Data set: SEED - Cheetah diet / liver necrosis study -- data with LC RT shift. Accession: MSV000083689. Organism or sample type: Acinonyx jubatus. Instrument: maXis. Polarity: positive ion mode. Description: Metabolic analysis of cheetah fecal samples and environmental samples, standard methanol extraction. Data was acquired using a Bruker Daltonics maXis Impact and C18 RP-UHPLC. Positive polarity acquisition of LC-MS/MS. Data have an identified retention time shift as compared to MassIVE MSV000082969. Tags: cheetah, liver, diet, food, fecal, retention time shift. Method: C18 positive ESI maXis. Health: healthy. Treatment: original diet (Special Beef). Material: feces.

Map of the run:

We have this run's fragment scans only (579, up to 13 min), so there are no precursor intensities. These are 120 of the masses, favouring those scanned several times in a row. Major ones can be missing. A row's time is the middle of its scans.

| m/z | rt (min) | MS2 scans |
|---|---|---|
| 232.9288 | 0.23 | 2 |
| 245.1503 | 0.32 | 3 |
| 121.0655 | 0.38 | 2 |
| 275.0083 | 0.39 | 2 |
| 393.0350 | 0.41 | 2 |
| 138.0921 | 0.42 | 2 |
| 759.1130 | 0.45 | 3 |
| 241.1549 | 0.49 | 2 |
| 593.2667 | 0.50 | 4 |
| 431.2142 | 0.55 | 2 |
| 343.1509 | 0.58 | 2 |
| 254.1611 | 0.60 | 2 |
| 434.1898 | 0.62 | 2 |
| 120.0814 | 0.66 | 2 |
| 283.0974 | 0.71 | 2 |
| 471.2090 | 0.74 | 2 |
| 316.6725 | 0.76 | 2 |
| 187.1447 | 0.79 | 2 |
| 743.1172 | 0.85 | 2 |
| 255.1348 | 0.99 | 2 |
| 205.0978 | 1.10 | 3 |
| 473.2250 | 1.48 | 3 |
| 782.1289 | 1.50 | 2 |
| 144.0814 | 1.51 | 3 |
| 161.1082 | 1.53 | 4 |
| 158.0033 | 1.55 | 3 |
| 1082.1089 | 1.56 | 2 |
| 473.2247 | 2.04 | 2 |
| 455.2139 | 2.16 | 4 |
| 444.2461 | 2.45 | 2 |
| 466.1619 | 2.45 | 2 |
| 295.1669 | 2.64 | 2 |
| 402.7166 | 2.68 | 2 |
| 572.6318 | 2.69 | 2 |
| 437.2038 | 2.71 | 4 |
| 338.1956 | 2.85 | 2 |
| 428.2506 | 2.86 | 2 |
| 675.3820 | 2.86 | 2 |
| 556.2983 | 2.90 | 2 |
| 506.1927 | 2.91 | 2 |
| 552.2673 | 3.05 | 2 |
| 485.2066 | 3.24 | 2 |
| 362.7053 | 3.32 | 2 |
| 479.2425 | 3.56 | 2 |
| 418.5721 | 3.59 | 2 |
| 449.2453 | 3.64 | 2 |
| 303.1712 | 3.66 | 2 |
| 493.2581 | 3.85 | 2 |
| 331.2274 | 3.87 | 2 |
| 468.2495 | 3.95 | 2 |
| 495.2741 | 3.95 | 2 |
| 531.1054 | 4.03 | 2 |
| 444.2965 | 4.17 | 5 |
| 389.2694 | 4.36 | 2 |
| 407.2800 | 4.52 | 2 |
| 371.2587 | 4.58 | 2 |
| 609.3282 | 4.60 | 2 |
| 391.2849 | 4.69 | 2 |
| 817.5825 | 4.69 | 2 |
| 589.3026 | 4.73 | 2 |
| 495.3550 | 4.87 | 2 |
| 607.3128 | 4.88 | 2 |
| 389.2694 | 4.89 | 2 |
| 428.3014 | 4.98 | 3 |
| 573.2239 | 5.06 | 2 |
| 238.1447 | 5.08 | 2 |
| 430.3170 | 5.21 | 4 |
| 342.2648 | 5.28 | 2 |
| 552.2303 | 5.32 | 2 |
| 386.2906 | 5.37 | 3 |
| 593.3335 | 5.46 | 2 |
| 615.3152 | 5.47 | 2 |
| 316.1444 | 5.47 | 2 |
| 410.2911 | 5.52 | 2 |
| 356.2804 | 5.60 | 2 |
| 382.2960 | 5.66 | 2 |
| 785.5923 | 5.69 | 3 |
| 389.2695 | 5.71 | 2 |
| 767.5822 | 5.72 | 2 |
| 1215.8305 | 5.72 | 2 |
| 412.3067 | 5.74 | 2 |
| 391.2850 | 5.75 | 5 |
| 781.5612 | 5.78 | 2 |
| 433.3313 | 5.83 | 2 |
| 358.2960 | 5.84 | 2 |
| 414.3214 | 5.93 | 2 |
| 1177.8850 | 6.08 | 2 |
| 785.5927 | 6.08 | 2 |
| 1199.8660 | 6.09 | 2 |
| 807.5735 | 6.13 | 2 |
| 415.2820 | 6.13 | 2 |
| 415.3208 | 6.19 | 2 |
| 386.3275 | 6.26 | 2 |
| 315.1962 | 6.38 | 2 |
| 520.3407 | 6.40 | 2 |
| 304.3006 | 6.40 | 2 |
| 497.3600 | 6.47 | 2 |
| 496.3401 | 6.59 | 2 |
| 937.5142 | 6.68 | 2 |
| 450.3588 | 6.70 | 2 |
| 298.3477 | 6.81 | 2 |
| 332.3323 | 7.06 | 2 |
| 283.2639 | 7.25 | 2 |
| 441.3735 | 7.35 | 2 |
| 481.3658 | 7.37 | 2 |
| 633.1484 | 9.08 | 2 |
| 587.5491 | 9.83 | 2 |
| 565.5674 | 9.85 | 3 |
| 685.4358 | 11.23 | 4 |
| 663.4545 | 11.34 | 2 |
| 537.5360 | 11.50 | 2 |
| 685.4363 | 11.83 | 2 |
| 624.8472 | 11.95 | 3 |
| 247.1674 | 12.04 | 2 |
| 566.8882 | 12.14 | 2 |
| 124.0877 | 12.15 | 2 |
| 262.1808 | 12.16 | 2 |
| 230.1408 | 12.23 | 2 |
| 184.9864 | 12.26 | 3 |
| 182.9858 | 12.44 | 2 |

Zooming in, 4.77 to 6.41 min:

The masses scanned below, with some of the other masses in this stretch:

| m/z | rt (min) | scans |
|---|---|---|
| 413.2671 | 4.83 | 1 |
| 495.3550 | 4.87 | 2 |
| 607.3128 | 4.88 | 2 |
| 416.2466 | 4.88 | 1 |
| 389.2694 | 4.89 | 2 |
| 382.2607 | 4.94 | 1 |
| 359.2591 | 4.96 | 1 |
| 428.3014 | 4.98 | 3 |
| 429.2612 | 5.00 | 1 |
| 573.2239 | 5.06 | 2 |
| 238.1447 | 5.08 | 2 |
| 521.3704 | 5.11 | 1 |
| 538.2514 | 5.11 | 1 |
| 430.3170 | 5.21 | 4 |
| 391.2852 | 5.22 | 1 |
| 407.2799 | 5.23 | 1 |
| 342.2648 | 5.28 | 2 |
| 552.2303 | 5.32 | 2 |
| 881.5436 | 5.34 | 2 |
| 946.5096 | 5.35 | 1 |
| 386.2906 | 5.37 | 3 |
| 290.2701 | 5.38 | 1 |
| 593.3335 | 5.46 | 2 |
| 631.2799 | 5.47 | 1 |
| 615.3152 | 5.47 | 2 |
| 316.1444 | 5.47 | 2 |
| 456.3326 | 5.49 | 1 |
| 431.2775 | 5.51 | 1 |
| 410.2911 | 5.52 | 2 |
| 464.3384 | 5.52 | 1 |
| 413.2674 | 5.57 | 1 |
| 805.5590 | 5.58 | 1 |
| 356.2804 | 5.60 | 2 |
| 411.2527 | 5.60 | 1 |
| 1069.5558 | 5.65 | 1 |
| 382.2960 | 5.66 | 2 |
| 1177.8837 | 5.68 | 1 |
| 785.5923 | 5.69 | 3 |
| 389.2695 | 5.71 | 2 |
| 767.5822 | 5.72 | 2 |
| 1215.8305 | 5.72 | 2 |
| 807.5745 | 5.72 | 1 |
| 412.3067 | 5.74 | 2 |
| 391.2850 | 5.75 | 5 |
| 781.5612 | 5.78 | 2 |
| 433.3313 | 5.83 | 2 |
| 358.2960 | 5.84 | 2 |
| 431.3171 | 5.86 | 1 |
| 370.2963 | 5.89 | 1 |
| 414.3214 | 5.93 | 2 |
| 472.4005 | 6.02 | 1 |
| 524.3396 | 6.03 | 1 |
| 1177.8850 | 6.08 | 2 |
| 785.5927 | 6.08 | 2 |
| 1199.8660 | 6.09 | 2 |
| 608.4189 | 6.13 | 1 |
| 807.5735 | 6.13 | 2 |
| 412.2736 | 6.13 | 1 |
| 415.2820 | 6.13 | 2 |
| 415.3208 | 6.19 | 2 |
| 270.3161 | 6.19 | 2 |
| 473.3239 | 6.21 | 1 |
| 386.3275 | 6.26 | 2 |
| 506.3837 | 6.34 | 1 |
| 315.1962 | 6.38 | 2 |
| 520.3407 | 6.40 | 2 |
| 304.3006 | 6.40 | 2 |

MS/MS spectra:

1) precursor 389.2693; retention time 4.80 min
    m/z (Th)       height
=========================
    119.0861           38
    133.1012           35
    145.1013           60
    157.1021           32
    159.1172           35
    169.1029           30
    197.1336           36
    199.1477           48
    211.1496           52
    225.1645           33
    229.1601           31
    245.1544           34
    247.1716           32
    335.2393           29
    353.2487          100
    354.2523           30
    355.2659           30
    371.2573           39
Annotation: Level 2: 2b-Hydroxycholate | C24H40O6 | [M+H-2H2O]+ | CC(CCC(=O)O)C1CCC2C3C(O)CC4CC(O)C(O)CC4(C)C3CC(O)C12C.
Peak formulas, by exact mass:
- 371.2573 C24H35O3+ loss of H2O
- 353.2487 C24H33O2+ loss of 2 H2O
- 335.2393 C24H31O+ loss of 3 H2O
- 247.1716 C16H23O2+ loss of C8H14O2
- 245.1544 C16H21O2+ loss of C8H16O2
- 229.1601 C16H21O+ loss of C8H16O3
- 225.1645 C17H21+ loss of C7H16O4
- 211.1496 C16H19+ loss of C8H18O4
- 199.1477 C15H19+ loss of C9H18O4
- 197.1336 C15H17+ loss of C9H20O4
- 169.1029 C13H13+
- 159.1172 C12H15+
- 157.1021 C12H13+
- 145.1013 C11H13+
- 133.1012 C10H13+
- 119.0861 C9H11+

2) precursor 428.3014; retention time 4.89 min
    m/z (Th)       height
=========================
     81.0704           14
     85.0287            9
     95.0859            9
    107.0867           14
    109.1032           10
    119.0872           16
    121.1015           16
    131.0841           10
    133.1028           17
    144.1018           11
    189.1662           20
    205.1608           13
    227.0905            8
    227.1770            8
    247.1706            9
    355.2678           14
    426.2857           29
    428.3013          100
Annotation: Tentative composition C23H42NO6+.

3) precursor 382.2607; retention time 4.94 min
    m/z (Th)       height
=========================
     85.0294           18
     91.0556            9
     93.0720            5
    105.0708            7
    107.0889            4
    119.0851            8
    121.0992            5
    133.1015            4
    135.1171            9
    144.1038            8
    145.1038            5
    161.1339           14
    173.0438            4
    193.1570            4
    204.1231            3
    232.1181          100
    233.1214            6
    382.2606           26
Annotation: Ion C21H36NO5+, likely [M+H]+ of C21H35NO5; structure open.
Peak formulas, by exact mass:
- 382.2606 C21H36NO5+ precursor
- 232.1181 C10H18NO5+ loss of C11H18
- 161.1339 C12H17+
- 135.1171 C10H15+
- 133.1015 C10H13+
- 119.0851 C9H11+
- 105.0708 C8H9+
- 91.0556 C7H7+
- 85.0294 C4H5O2+

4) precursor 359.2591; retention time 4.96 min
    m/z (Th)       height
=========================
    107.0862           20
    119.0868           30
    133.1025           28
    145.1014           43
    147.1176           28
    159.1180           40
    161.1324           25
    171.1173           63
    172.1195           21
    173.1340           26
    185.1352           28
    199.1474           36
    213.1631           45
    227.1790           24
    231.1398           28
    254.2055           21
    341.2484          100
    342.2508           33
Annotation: C23H38O5, [M+H-2H2O]+, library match (level 2). SMILES CC(CC(=O)O)C1CCC2C3C(O)CC4CC(O)CCC4(C)C3CC(O)C12C.
Peak formulas, by exact mass:
- 341.2484 C23H33O2+ loss of H2O
- 254.2055 C19H26+•
- 231.1398 C15H19O2+ loss of C8H16O
- 227.1790 C17H23+ loss of C6H12O3
- 173.1340 C13H17+ loss of C10H18O3
- 171.1173 C13H15+ loss of C10H20O3
- 161.1324 C12H17+ loss of C11H18O3
- 159.1180 C12H15+
- 147.1176 C11H15+
- 145.1014 C11H13+
- 133.1025 C10H13+
- 119.0868 C9H11+
- 107.0862 C8H11+

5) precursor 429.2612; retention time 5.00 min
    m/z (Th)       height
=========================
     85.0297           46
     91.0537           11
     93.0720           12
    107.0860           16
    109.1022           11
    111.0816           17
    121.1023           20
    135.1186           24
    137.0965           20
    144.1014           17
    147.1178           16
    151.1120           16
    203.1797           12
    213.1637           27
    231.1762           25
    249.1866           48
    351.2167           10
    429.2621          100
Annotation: Tentative composition C24H38NaO5+.
Peak formulas, by exact mass:
- 429.2621 C24H38NaO5+ precursor
- 351.2167 C18H32NaO5+ loss of C6H6
- 249.1866 C16H25O2+ loss of C8H13NaO3
- 231.1762 C16H23O+ loss of C8H15NaO4
- 203.1797 C15H23+
- 151.1120 C10H15O+
- 147.1178 C11H15+
- 137.0965 C9H13O+
- 121.1023 C9H13+
- 111.0816 C7H11O+
- 109.1022 C8H13+
- 107.0860 C8H11+
- 91.0537 C7H7+
- 85.0297 C4H5O2+
Candidates for C24H38O5 [M+Na]+, with the chance of each:
- 3-alpha-7-beta-12-keto, CC(CCC(=O)O)C1CCC2C3C(O)CC4CC(O)CCC4(C)C3CC(=O)C12C, p=21%
- 3alpha,6beta,7beta-Trihydroxy-5beta-chol-22-en-24-oic Acid, CC(C=CC(=O)O)C1CCC2C3C(O)C(O)C4CC(O)CCC4(C)C3CCC12C, p=4%
- something else, p=75%

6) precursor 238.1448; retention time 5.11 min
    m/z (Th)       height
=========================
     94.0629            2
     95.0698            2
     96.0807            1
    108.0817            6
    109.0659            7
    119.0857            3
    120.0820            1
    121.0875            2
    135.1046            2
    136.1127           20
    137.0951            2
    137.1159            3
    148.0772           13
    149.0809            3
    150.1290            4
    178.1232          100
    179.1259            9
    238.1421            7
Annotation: Ion C13H20NO3+, likely [M+H]+ of C13H19NO3; structure open.
Peak formulas, by exact mass:
- 238.1421 C13H20NO3+ precursor
- 178.1232 C11H16NO+ loss of C2H4O2
- 148.0772 C9H10NO+ loss of C4H10O2
- 136.1127 C9H14N+ loss of C4H6O3
- 109.0659 C7H9O+ loss of C6H11NO2
- 108.0817 C7H10N+ loss of C6H10O3

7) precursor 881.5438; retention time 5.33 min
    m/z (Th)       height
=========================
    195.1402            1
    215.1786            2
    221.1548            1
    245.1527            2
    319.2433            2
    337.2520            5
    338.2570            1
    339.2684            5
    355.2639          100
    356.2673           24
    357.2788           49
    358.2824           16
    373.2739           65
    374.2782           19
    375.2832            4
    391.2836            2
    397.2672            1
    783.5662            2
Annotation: Tentative composition C49H78NaO12+. Another ion of the same compound would help confirm this.

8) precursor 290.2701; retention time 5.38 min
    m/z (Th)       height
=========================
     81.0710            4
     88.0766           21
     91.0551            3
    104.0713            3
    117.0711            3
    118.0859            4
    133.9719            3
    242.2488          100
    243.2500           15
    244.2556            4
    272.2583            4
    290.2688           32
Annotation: Tentative composition C16H36NO3+.
Peak formulas, by exact mass:
- 290.2688 C16H36NO3+ precursor
- 272.2583 C16H34NO2+ loss of H2O
- 242.2488 C15H32NO+ loss of CH4O2
- 118.0859 C5H12NO2+ loss of C11H24O
- 88.0766 C4H10NO+
Candidates for C16H36NO3 [M]+, with the chance of each:
- dodecyl-hydroxy-bis(2-hydroxyethyl)azanium, CCCCCCCCCCCC[N+](O)(CCO)CCO, p=43%
- something else, p=57%

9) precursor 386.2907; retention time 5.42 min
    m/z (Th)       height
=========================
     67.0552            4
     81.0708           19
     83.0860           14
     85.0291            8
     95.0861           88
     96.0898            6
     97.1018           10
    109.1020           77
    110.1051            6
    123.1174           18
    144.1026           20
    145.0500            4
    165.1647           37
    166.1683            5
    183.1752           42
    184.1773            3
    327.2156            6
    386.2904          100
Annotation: Ion C21H40NO5+, likely [M+H]+ of C21H39NO5; structure open.
Peak formulas, by exact mass:
- 386.2904 C21H40NO5+ precursor
- 183.1752 C12H23O+
- 165.1647 C12H21+
- 145.0500 C6H9O4+
- 144.1026 C7H14NO2+
- 123.1174 C9H15+
- 109.1020 C8H13+
- 97.1018 C7H13+
- 95.0861 C7H11+
- 85.0291 C4H5O2+
- 83.0860 C6H11+
- 81.0708 C6H9+
- 67.0552 C5H7+

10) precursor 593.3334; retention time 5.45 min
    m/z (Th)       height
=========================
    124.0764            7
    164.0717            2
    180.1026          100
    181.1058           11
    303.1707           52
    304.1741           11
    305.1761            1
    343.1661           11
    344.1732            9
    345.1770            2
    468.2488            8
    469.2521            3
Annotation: Tentatively Urobilinogen, CCC1=C(C)C(Cc2[nH]c(Cc3[nH]c(CC4NC(=O)C(C)=C4CC)c(C)c3CCC(=O)O)c(CCC(=O)O)c2C)NC1=O (C33H44N4O6, [M+H]+). Likely class: Tetrapyrroles and derivatives.
Peak formulas, by exact mass:
- 468.2488 C26H34N3O5+ loss of C7H11NO
- 343.1661 C19H23N2O4+
- 303.1707 C17H23N2O3+
- 180.1026 C10H14NO2+
- 124.0764 C7H10NO+
Candidates for C33H44N4O6 [M+H]+, with the chance of each:
- Urobilinogen, CCC1=C(C)C(Cc2[nH]c(Cc3[nH]c(CC4NC(=O)C(C)=C4CC)c(C)c3CCC(=O)O)c(CCC(=O)O)c2C)NC1=O, p=69%
- CCC1=C(C)C(Cc2[nH]c(Cc3[nH]c(CC4NC(=O)C(CC)=C4C)c(C)c3CCC(=O)O)c(CCC(=O)O)c2C)NC1=O, p=6%
- something else, p=25%

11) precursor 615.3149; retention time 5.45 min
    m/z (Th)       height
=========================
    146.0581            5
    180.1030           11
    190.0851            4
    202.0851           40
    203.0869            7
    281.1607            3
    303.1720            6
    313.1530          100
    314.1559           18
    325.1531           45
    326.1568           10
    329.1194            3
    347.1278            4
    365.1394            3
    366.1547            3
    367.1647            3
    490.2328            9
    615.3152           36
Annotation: Appears at about the same time as scan 10, and together they fit one molecule, C33H44N4O6, as [M+H]+ there and [M+Na]+ here. Tentatively Urobilinogen, CCC1=C(C)C(Cc2[nH]c(Cc3[nH]c(CC4NC(=O)C(C)=C4CC)c(C)c3CCC(=O)O)c(CCC(=O)O)c2C)NC1=O (C33H44N4O6, [M+Na]+).
Peak formulas, by exact mass:
- 615.3152 C33H44N4NaO6+ precursor
- 202.0851 C10H13NNaO2+
- 180.1030 C10H14NO2+
- 146.0581 C7H9NNaO+
Candidates for C33H44N4O6 [M+Na]+, with the chance of each:
- Urobilinogen, CCC1=C(C)C(Cc2[nH]c(Cc3[nH]c(CC4NC(=O)C(C)=C4CC)c(C)c3CCC(=O)O)c(CCC(=O)O)c2C)NC1=O, p=56%
- CCC1=C(C)C(Cc2[nH]c(Cc3[nH]c(CC4NC(=O)C(CC)=C4C)c(C)c3CCC(=O)O)c(CCC(=O)O)c2C)NC1=O, p=16%
- something else, p=28%

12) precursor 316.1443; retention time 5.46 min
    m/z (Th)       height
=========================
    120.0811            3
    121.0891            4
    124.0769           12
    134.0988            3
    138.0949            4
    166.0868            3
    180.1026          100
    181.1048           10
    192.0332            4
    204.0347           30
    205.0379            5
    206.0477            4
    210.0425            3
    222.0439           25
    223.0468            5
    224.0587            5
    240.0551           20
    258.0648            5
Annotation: Reads as calcium adduct ion (CaC13H26NO5+).

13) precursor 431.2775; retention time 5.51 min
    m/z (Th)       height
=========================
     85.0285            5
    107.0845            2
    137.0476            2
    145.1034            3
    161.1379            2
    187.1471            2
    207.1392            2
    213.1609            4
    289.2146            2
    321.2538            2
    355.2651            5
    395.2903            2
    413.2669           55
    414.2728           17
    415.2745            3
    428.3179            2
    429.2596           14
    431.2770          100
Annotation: Tentatively cholic acid, CC(CCC(=O)O)C1CCC2C3C(O)CC4CC(O)CCC4(C)C3CC(O)C12C or a related isomer (C24H40O5, [M+Na]+). Likely class: Steroids and steroid derivatives.
Peak formulas, by exact mass:
- 431.2770 C24H40NaO5+ precursor
- 413.2669 C24H38NaO4+ loss of H2O
- 355.2651 C24H35O2+
- 85.0285 C4H5O2+
Candidates for C24H40O5 [M+Na]+, with the chance of each:
- cholic acid, CC(CCC(=O)O)C1CCC2C3C(O)CC4CC(O)CCC4(C)C3CC(O)C12C, p=22%
- 3a,7a,14a-(OH)3-5b-cholanic acid, CC(CCC(=O)O)C1CCC2(O)C3C(O)CC4CC(O)CCC4(C)C3CCC12C, p=13%
- avicholic acid, CC(CCC(=O)O)C1C(O)CC2C3C(O)CC4CC(O)CCC4(C)C3CCC21C, p=9%
- beta-Phocaecholate, CC(CC(O)C(=O)O)C1CCC2C3C(O)CC4CC(O)CCC4(C)C3CCC12C, p=9%
- 3alpha,12alpha,16alpha-Trihydroxy-5beta-cholan-24-oic Acid, CC(CCC(=O)O)C1C(O)CC2C3CCC4CC(O)CCC4(C)C3CC(O)C21C, p=8%
- something else, p=39%

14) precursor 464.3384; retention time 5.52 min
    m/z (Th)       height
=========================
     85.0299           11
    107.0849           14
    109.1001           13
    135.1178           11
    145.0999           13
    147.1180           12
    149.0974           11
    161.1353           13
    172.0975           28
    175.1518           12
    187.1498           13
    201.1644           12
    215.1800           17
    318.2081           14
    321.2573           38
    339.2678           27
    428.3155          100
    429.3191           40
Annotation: Ion C27H46NO5+, likely [M+H]+ of C27H45NO5; structure open. Likely class: Steroids and steroid derivatives.
Peak formulas, by exact mass:
- 428.3155 C27H42NO3+ loss of 2 H2O
- 339.2678 C24H35O+
- 321.2573 C24H33+
- 318.2081 C19H28NO3+ loss of C8H18O2
- 215.1800 C16H23+
- 201.1644 C15H21+
- 187.1498 C14H19+
- 172.0975 C8H14NO3+
- 149.0974 C10H13O+
- 147.1180 C11H15+
- 135.1178 C10H15+
- 85.0299 C4H5O2+
Candidates for C27H45NO5 [M+H]+, with the chance of each:
- CC(CCC(=O)N(C)CC(=O)O)C1CCC2C3C(O)CC4CCCCC4(C)C3CC(O)C12C, p=9%
- CC(NC(=O)CCC(C)C1CCC2C3C(O)CC4CCCCC4(C)C3CC(O)C12C)C(=O)O (in silico), p=7%
- CC(CCC(=O)N(C)CC(=O)O)C1CCC2C3CCC4CC(O)CCC4(C)C3CC(O)C12C, p=6%
- CC(CCC(=O)NCCC(=O)O)C1CCC2C3CCC4CC(O)CCC4(C)C3CC(O)C12C, p=5%
- CC(CCC(=O)NCCC(=O)O)C1CCC2C3C(O)CC4CCCCC4(C)C3CC(O)C12C (in silico), p=4%
- something else, p=69%

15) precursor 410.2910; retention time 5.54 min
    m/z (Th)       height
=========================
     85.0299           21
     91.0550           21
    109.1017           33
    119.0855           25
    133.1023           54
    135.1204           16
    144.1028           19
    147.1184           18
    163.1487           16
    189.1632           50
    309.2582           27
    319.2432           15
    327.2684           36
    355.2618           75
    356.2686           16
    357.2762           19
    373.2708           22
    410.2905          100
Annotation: Composition C23H40NO5+; not identified further. A better scan would help confirm this.

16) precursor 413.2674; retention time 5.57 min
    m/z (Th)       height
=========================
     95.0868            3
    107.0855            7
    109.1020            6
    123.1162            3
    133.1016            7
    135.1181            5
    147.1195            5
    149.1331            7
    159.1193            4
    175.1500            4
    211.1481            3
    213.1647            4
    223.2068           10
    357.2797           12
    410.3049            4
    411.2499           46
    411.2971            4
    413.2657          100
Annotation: Ion C24H38NaO4+, likely [M+Na]+ of C24H38O4; structure open.
Peak formulas, by exact mass:
- 413.2657 C24H38NaO4+ precursor
- 223.2068 C15H27O+ loss of C9H11NaO3
- 213.1647 C16H21+
- 175.1500 C13H19+
- 149.1331 C11H17+
- 135.1181 C10H15+
- 133.1016 C10H13+
- 109.1020 C8H13+
- 107.0855 C8H11+
- 95.0868 C7H11+
Candidates for C24H38O4 [M+Na]+, with the chance of each:
- Apocholic acid, CC(CCC(=O)O)C1CCC2=C3CCC4CC(O)CCC4(C)C3CC(O)C21C, p=48%
- 3beta,6beta-Dihydroxychol-4-en-24-oic Acid, CC(CCC(=O)O)C1CCC2C3CC(O)C4=CC(O)CCC4(C)C3CCC12C, p=14%
- 3beta,19-Dihydroxychol-5-en-24-oic Acid, CC(CCC(=O)O)C1CCC2C3CC=C4CC(O)CCC4(CO)C3CCC12C, p=6%
- CC(CCC(=O)O)C1CCC2C3C(O)CC4CC(O)=CCC4(C)C3CCC12C, p=4%
- something else, p=28%

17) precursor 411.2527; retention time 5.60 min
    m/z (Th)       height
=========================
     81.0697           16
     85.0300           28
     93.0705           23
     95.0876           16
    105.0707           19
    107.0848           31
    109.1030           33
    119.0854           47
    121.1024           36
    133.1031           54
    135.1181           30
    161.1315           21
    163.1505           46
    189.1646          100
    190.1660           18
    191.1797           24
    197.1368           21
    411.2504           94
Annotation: Tentative composition C24H36NaO4+. Another ion of the same compound would help confirm this.
Peak formulas, by exact mass:
- 411.2504 C24H36NaO4+ precursor
- 191.1797 C14H23+
- 189.1646 C14H21+
- 135.1181 C10H15+
- 121.1024 C9H13+
- 119.0854 C9H11+
- 105.0707 C8H9+
- 93.0705 C7H9+
- 81.0697 C6H9+

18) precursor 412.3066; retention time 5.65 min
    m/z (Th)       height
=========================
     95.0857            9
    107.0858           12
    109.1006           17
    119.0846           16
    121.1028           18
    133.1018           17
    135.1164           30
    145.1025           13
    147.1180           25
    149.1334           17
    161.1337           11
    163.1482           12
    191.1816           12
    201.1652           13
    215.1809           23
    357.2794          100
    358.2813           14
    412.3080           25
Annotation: Composition C23H42NO5+; not identified further. A better scan would help confirm this.
Peak formulas, by exact mass:
- 412.3080 C23H42NO5+ precursor
- 215.1809 C16H23+
- 201.1652 C15H21+
- 191.1816 C14H23+
- 163.1482 C12H19+
- 161.1337 C12H17+
- 149.1334 C11H17+
- 147.1180 C11H15+
- 145.1025 C11H13+
- 135.1164 C10H15+
- 133.1018 C10H13+
- 121.1028 C9H13+
- 109.1006 C8H13+
- 107.0858 C8H11+
- 95.0857 C7H11+

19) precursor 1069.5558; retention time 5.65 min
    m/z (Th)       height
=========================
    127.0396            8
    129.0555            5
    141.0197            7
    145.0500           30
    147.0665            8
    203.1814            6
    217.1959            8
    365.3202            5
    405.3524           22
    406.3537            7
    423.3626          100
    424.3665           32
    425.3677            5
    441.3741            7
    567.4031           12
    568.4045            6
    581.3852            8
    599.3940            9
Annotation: [M+H]+ of C54H84O21; probably Soyasaponin bg, CC1=C(O)C(=O)CC(OC2CC(C)(C)CC3C4=CCC5C6(C)CCC(OC7OC(C(=O)O)C(O)C(O)C7OC7OC(CO)C(O)C(O)C7OC7OC(C)C(O)C(O)C7O)C(C)(CO)C6CCC5(C)C4(C)CCC23C)O1 or a near isomer.
Peak formulas, by exact mass:
- 599.3940 C36H55O7+
- 441.3741 C30H49O2+
- 423.3626 C30H47O+
- 405.3524 C30H45+
- 365.3202 C27H41+
- 217.1959 C16H25+
- 203.1814 C15H23+
- 147.0665 C6H11O4+
- 145.0500 C6H9O4+
- 141.0197 C6H5O4+
- 129.0555 C6H9O3+
- 127.0396 C6H7O3+

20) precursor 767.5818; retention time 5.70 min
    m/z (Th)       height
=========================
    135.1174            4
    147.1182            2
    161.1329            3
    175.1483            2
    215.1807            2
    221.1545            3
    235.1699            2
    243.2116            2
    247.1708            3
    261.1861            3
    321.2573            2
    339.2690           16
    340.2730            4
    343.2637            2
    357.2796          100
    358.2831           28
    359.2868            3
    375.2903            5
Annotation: Ion C48H79O7+, likely [M+H]+ of C48H78O7; structure open. Likely class: Steroids and steroid derivatives.
Peak formulas, by exact mass:
- 375.2903 C24H39O3+
- 357.2796 C24H37O2+
- 339.2690 C24H35O+
Candidates for C48H78O7 [M+H]+, with the chance of each:
- CC(CCC(=O)OC1CCC2(C)C(C1)CC(O)C1C2CCC2(C)C(C(C)CCC(=O)O)CCC12)C1CCC2C3C(O)CC4CC(O)CCC4(C)C3CCC12C, p=12%
- CC(CCC(=O)OC1CCC2(C)C(CCC3C2CC(O)C2(C)C(C(C)CCC(=O)O)CCC32)C1)C1CCC2C3CCC4CC(O)CCC4(C)C3CC(O)C12C, p=8%
- CC(CCC(=O)O)C1CCC2C3C(O)CC4CC(OC(=O)CCC(C)C5CCC6C7CCC8CC(O)CCC8(C)C7CC(O)C56C)CCC4(C)C3CCC12C, p=3%
- CC(CCC(=O)OC1CCC2(C)C(C1)CC(O)C1C2CCC2(C)C(C(C)CCC(=O)O)CCC12)C1CCC2C3CC(O)C4CC(O)CCC4(C)C3CCC12C, p=3%
- CC(CCC(=O)OC1CC2CC(O)CCC2(C)C2CCC3(C)C(C(C)CCC(=O)O)CCC3C12)C1CCC2C3C(O)CC4CC(O)CCC4(C)C3CCC12C, p=3%
- something else, p=71%

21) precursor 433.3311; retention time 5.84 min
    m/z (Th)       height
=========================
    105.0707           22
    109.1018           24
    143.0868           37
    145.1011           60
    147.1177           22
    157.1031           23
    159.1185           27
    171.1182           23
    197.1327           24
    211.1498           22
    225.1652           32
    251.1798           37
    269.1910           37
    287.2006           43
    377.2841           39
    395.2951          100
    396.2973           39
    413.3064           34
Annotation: Composition C27H45O4+; not identified further.

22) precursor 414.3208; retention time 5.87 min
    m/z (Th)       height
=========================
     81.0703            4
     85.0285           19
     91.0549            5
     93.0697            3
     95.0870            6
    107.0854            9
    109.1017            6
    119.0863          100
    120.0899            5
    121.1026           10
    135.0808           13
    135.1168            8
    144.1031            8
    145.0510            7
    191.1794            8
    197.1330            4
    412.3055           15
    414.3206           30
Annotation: Tentative composition C23H44NO5+.
Peak formulas, by exact mass:
- 414.3206 C23H44NO5+ precursor
- 197.1330 C15H17+
- 191.1794 C14H23+
- 145.0510 C6H9O4+
- 144.1031 C7H14NO2+
- 135.1168 C10H15+
- 135.0808 C9H11O+
- 121.1026 C9H13+
- 119.0863 C9H11+
- 109.1017 C8H13+
- 107.0854 C8H11+
- 95.0870 C7H11+
- 91.0549 C7H7+
- 85.0285 C4H5O2+
- 81.0703 C6H9+

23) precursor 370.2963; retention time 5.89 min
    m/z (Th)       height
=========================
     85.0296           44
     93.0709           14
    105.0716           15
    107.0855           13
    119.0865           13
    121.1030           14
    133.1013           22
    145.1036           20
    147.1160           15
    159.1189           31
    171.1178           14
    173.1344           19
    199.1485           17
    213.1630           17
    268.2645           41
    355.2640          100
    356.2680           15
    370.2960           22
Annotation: Composition C21H40NO4+; not identified further. A better scan would help confirm this. Some main peaks are unassigned, so the spectrum may be mixed.

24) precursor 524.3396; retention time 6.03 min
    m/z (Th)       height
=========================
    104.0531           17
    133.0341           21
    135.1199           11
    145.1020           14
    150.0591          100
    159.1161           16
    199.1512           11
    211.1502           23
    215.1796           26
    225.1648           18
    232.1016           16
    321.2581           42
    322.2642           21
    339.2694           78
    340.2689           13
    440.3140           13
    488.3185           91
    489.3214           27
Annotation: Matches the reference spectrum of Met-DCA. Formula C29H49NO5S, ion [M+H]+, structure CSCCC(NC(=O)CCC(C)C1CCC2C3CCC4CC(O)CCC4(C)C3CC(O)C12C)C(=O)O. Could also be Met-CDCA (CSCCC(NC(=O)CCC(C)C1CCC2C3C(O)CC4CC(O)CCC4(C)C3CCC12C)C(=O)O).
Peak formulas, by exact mass:
- 488.3185 C29H46NO3S+ loss of 2 H2O
- 340.2689 C20H38NOS+ loss of C9H12O4
- 339.2694 C24H35O+
- 232.1016 C10H18NO3S+
- 225.1648 C17H21+
- 215.1796 C16H23+
- 211.1502 C16H19+
- 199.1512 C12H23S+
- 150.0591 C5H12NO2S+
- 145.1020 C11H13+
- 104.0531 C4H10NS+

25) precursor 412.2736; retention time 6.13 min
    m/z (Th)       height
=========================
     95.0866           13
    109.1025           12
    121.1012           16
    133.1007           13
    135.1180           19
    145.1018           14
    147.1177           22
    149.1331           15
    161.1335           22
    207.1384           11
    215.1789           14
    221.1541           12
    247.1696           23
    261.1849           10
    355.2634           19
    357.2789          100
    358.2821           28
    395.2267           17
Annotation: Small ions: 161.1335 C12H17+, 149.1331 C11H17+, 147.1177 C11H15+, 145.1018 C11H13+, 135.1180 C10H15+, 121.1012 C9H13+, 109.1025 C8H13+, 95.0866 C7H11+. No formula scored well. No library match.

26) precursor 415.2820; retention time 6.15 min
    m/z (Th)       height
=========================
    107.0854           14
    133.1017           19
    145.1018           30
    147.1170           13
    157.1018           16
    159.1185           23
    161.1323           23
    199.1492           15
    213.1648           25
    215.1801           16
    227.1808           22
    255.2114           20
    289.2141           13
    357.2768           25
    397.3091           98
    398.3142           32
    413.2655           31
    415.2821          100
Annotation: Composition C24H40NaO4+; not identified further. Likely class: Steroids and steroid derivatives.
Peak formulas, by exact mass:
- 415.2821 C24H40NaO4+ precursor
- 357.2768 C22H38NaO2+ loss of C2H2O2
- 289.2141 C17H30NaO2+ loss of C7H10O2
- 255.2114 C19H27+
- 227.1808 C17H23+
- 215.1801 C16H23+
- 213.1648 C16H21+
- 199.1492 C15H19+
- 161.1323 C12H17+
- 159.1185 C12H15+
- 157.1018 C12H13+
- 147.1170 C11H15+
- 145.1018 C11H13+
- 133.1017 C10H13+
- 107.0854 C8H11+

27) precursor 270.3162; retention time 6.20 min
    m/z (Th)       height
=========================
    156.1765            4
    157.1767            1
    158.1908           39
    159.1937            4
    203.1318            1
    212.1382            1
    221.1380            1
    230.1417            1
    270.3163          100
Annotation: Likely Dimethyldioctylammonium, CCCCCCCC[N+](C)(C)CCCCCCCC (C18H40N, [M]+). Likely class: Organonitrogen compounds.
Peak formulas, by exact mass:
- 270.3163 C18H40N+ precursor
- 158.1908 C10H24N+ loss of C8H16
- 156.1765 C10H22N+ loss of C8H18
Candidates for C18H40N [M]+, with the chance of each:
- Dimethyldioctylammonium, CCCCCCCC[N+](C)(C)CCCCCCCC, p=83%
- something else, p=17%

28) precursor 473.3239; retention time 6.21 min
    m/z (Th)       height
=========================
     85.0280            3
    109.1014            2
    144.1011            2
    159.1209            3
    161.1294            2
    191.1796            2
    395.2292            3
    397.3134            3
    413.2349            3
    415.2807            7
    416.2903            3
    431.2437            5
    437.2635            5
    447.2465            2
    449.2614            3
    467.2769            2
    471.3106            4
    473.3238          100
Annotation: Tentative composition C27H46NaO5+. A better scan would help confirm this.

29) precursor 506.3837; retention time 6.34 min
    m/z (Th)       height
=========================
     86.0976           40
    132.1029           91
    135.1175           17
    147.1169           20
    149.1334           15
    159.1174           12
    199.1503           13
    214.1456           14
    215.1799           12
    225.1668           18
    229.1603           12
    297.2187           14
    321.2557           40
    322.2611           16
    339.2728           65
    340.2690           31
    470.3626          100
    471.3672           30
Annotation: [M+H]+ of C30H51NO5; probably leucinodeoxycholic acid, CC(C)CC(NC(=O)CCC(C)C1CCC2C3CCC4CC(O)CCC4(C)C3CC(O)C12C)C(=O)O or a near isomer. Likely class: Steroids and steroid derivatives.
Peak formulas, by exact mass:
- 470.3626 C30H48NO3+ loss of 2 H2O
- 229.1603 C16H21O+
- 215.1799 C16H23+
- 214.1456 C11H20NO3+
- 199.1503 C15H19+
- 159.1174 C12H15+
- 149.1334 C11H17+
- 147.1169 C11H15+
- 135.1175 C10H15+
- 132.1029 C6H14NO2+
- 86.0976 C5H12N+

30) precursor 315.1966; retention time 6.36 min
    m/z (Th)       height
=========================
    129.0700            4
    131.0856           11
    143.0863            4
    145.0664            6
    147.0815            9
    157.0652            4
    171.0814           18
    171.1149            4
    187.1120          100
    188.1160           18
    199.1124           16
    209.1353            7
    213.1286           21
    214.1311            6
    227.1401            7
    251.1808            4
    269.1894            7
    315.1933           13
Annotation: Neutral formula C20H26O3 ([M+H]+); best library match 1,4a-dimethyl-9-oxo-7-propan-2-yl-3,4,10,10a-tetrahydro-2H-phenanthrene-1-carboxylic acid, SMILES CC(C)c1ccc2c(c1)C(=O)CC1C(C)(C(=O)O)CCCC21C.
Peak formulas, by exact mass:
- 315.1933 C20H27O3+ precursor
- 269.1894 C19H25O+ loss of CH2O2
- 251.1808 C19H23+ loss of CH2O2 + H2O
- 213.1286 C15H17O+ loss of C5H10O2
- 199.1124 C14H15O+ loss of C6H12O2
- 187.1120 C13H15O+ loss of C7H12O2
- 171.0814 C12H11O+ loss of C8H16O2
- 157.0652 C11H9O+ loss of C9H18O2
- 147.0815 C10H11O+ loss of C10H16O2
- 145.0664 C10H9O+ loss of C10H18O2
- 143.0863 C11H11+ loss of C9H16O3
- 131.0856 C10H11+ loss of C10H16O3
- 129.0700 C10H9+ loss of C10H18O3

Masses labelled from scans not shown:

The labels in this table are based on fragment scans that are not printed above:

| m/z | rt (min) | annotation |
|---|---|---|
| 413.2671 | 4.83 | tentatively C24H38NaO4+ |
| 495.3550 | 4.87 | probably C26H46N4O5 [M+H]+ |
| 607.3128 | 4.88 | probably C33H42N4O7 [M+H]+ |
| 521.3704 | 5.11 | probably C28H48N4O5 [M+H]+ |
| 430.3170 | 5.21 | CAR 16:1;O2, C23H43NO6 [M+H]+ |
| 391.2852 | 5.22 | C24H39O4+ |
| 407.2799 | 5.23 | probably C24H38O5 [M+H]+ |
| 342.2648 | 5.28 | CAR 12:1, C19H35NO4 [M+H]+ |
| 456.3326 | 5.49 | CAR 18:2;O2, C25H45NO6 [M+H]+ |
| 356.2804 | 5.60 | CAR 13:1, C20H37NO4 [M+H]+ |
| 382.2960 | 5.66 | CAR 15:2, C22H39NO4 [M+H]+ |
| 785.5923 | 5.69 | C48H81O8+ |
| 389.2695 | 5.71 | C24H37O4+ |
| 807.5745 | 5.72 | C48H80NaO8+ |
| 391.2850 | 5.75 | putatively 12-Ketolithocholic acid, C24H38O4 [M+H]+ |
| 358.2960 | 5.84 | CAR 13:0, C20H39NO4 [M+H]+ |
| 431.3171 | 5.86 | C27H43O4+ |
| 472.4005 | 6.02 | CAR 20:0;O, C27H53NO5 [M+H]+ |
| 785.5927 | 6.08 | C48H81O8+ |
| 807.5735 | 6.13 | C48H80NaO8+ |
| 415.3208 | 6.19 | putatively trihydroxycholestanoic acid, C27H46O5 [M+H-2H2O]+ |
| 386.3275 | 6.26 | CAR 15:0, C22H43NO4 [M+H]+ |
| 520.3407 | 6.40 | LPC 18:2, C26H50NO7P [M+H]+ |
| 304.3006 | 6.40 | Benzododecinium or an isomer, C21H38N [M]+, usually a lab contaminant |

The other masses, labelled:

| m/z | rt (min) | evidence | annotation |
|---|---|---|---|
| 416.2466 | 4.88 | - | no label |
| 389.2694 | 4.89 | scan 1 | putatively 2b-Hydroxycholate, C24H40O6 [M+H-2H2O]+ |
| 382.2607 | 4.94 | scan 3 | probably C21H35NO5 [M+H]+ |
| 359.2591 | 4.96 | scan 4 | putatively CC(CC(=O)O)C1CCC2C3C(O)CC4CC(O)CCC4(C)C3CC(O)C12C, C23H38O5 [M+H-2H2O]+ |
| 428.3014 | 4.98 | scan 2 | tentatively C23H42NO6+ |
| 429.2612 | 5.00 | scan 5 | tentatively C24H38NaO5+ |
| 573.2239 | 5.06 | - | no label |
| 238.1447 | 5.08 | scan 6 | probably C13H19NO3 [M+H]+ |
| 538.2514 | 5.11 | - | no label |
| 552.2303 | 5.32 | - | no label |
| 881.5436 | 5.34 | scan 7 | tentatively C49H78NaO12+ |
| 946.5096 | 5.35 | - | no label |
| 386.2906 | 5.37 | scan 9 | probably C21H39NO5 [M+H]+ |
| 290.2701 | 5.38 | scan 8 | tentatively C16H36NO3+ |
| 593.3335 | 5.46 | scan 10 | tentatively Urobilinogen, C33H44N4O6 [M+H]+ |
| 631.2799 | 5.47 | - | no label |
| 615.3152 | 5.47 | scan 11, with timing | probably [M+Na]+ of the molecule that gives 593.3335 (tentatively Urobilinogen) |
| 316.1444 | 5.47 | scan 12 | probably a calcium adduct ion |
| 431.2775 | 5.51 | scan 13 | tentatively cholic acid or an isomer, C24H40O5 [M+Na]+ |
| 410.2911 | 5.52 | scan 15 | probably C23H40NO5+ |
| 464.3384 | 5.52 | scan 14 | probably C27H45NO5 [M+H]+ |
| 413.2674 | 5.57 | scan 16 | probably C24H38O4 [M+Na]+ |
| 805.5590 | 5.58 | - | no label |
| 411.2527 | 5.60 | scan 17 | tentatively C24H36NaO4+ |
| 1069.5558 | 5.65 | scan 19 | likely Soyasaponin bg or an isomer, C54H84O21 [M+H]+ |
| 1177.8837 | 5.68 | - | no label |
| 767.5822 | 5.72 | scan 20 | probably C48H78O7 [M+H]+ |
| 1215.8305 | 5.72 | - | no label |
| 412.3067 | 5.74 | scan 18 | probably C23H42NO5+ |
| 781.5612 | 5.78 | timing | probably [2M+H]+ of the molecule that gives 391.2850 (putatively 12-Ketolithocholic acid) |
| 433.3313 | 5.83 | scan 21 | probably C27H45O4+ |
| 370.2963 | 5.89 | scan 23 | probably C21H40NO4+ (the spectrum may be mixed) |
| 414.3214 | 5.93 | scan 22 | tentatively C23H44NO5+ |
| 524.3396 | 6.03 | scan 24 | putatively Met-DCA or an isomer, C29H49NO5S [M+H]+ |
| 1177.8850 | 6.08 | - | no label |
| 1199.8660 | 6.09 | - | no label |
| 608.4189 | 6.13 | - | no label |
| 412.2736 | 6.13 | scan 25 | no label |
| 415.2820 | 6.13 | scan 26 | C24H40NaO4+ |
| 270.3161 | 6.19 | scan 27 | likely Dimethyldioctylammonium, C18H40N [M]+, usually a lab contaminant |
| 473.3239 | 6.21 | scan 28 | tentatively C27H46NaO5+ |
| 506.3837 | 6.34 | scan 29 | likely leucinodeoxycholic acid or an isomer, C30H51NO5 [M+H]+ |
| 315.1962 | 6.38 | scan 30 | putatively 1,4a-dimethyl-9-oxo-7-propan-2-yl-3,4,10,10a-tetrahydro-2H-phenanthrene-1-carboxylic acid, C20H26O3 [M+H]+ |

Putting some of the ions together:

- At 5.46 min, 2 masses probably come from one molecule, tentatively Urobilinogen (C33H44N4O6): 593.3335 [M+H]+ and 615.3152 [M+Na]+.
- At 5.75 min, 2 masses probably come from one molecule, putatively 12-Ketolithocholic acid (C24H38O4): 391.2850 [M+H]+ and 781.5612 [2M+H]+.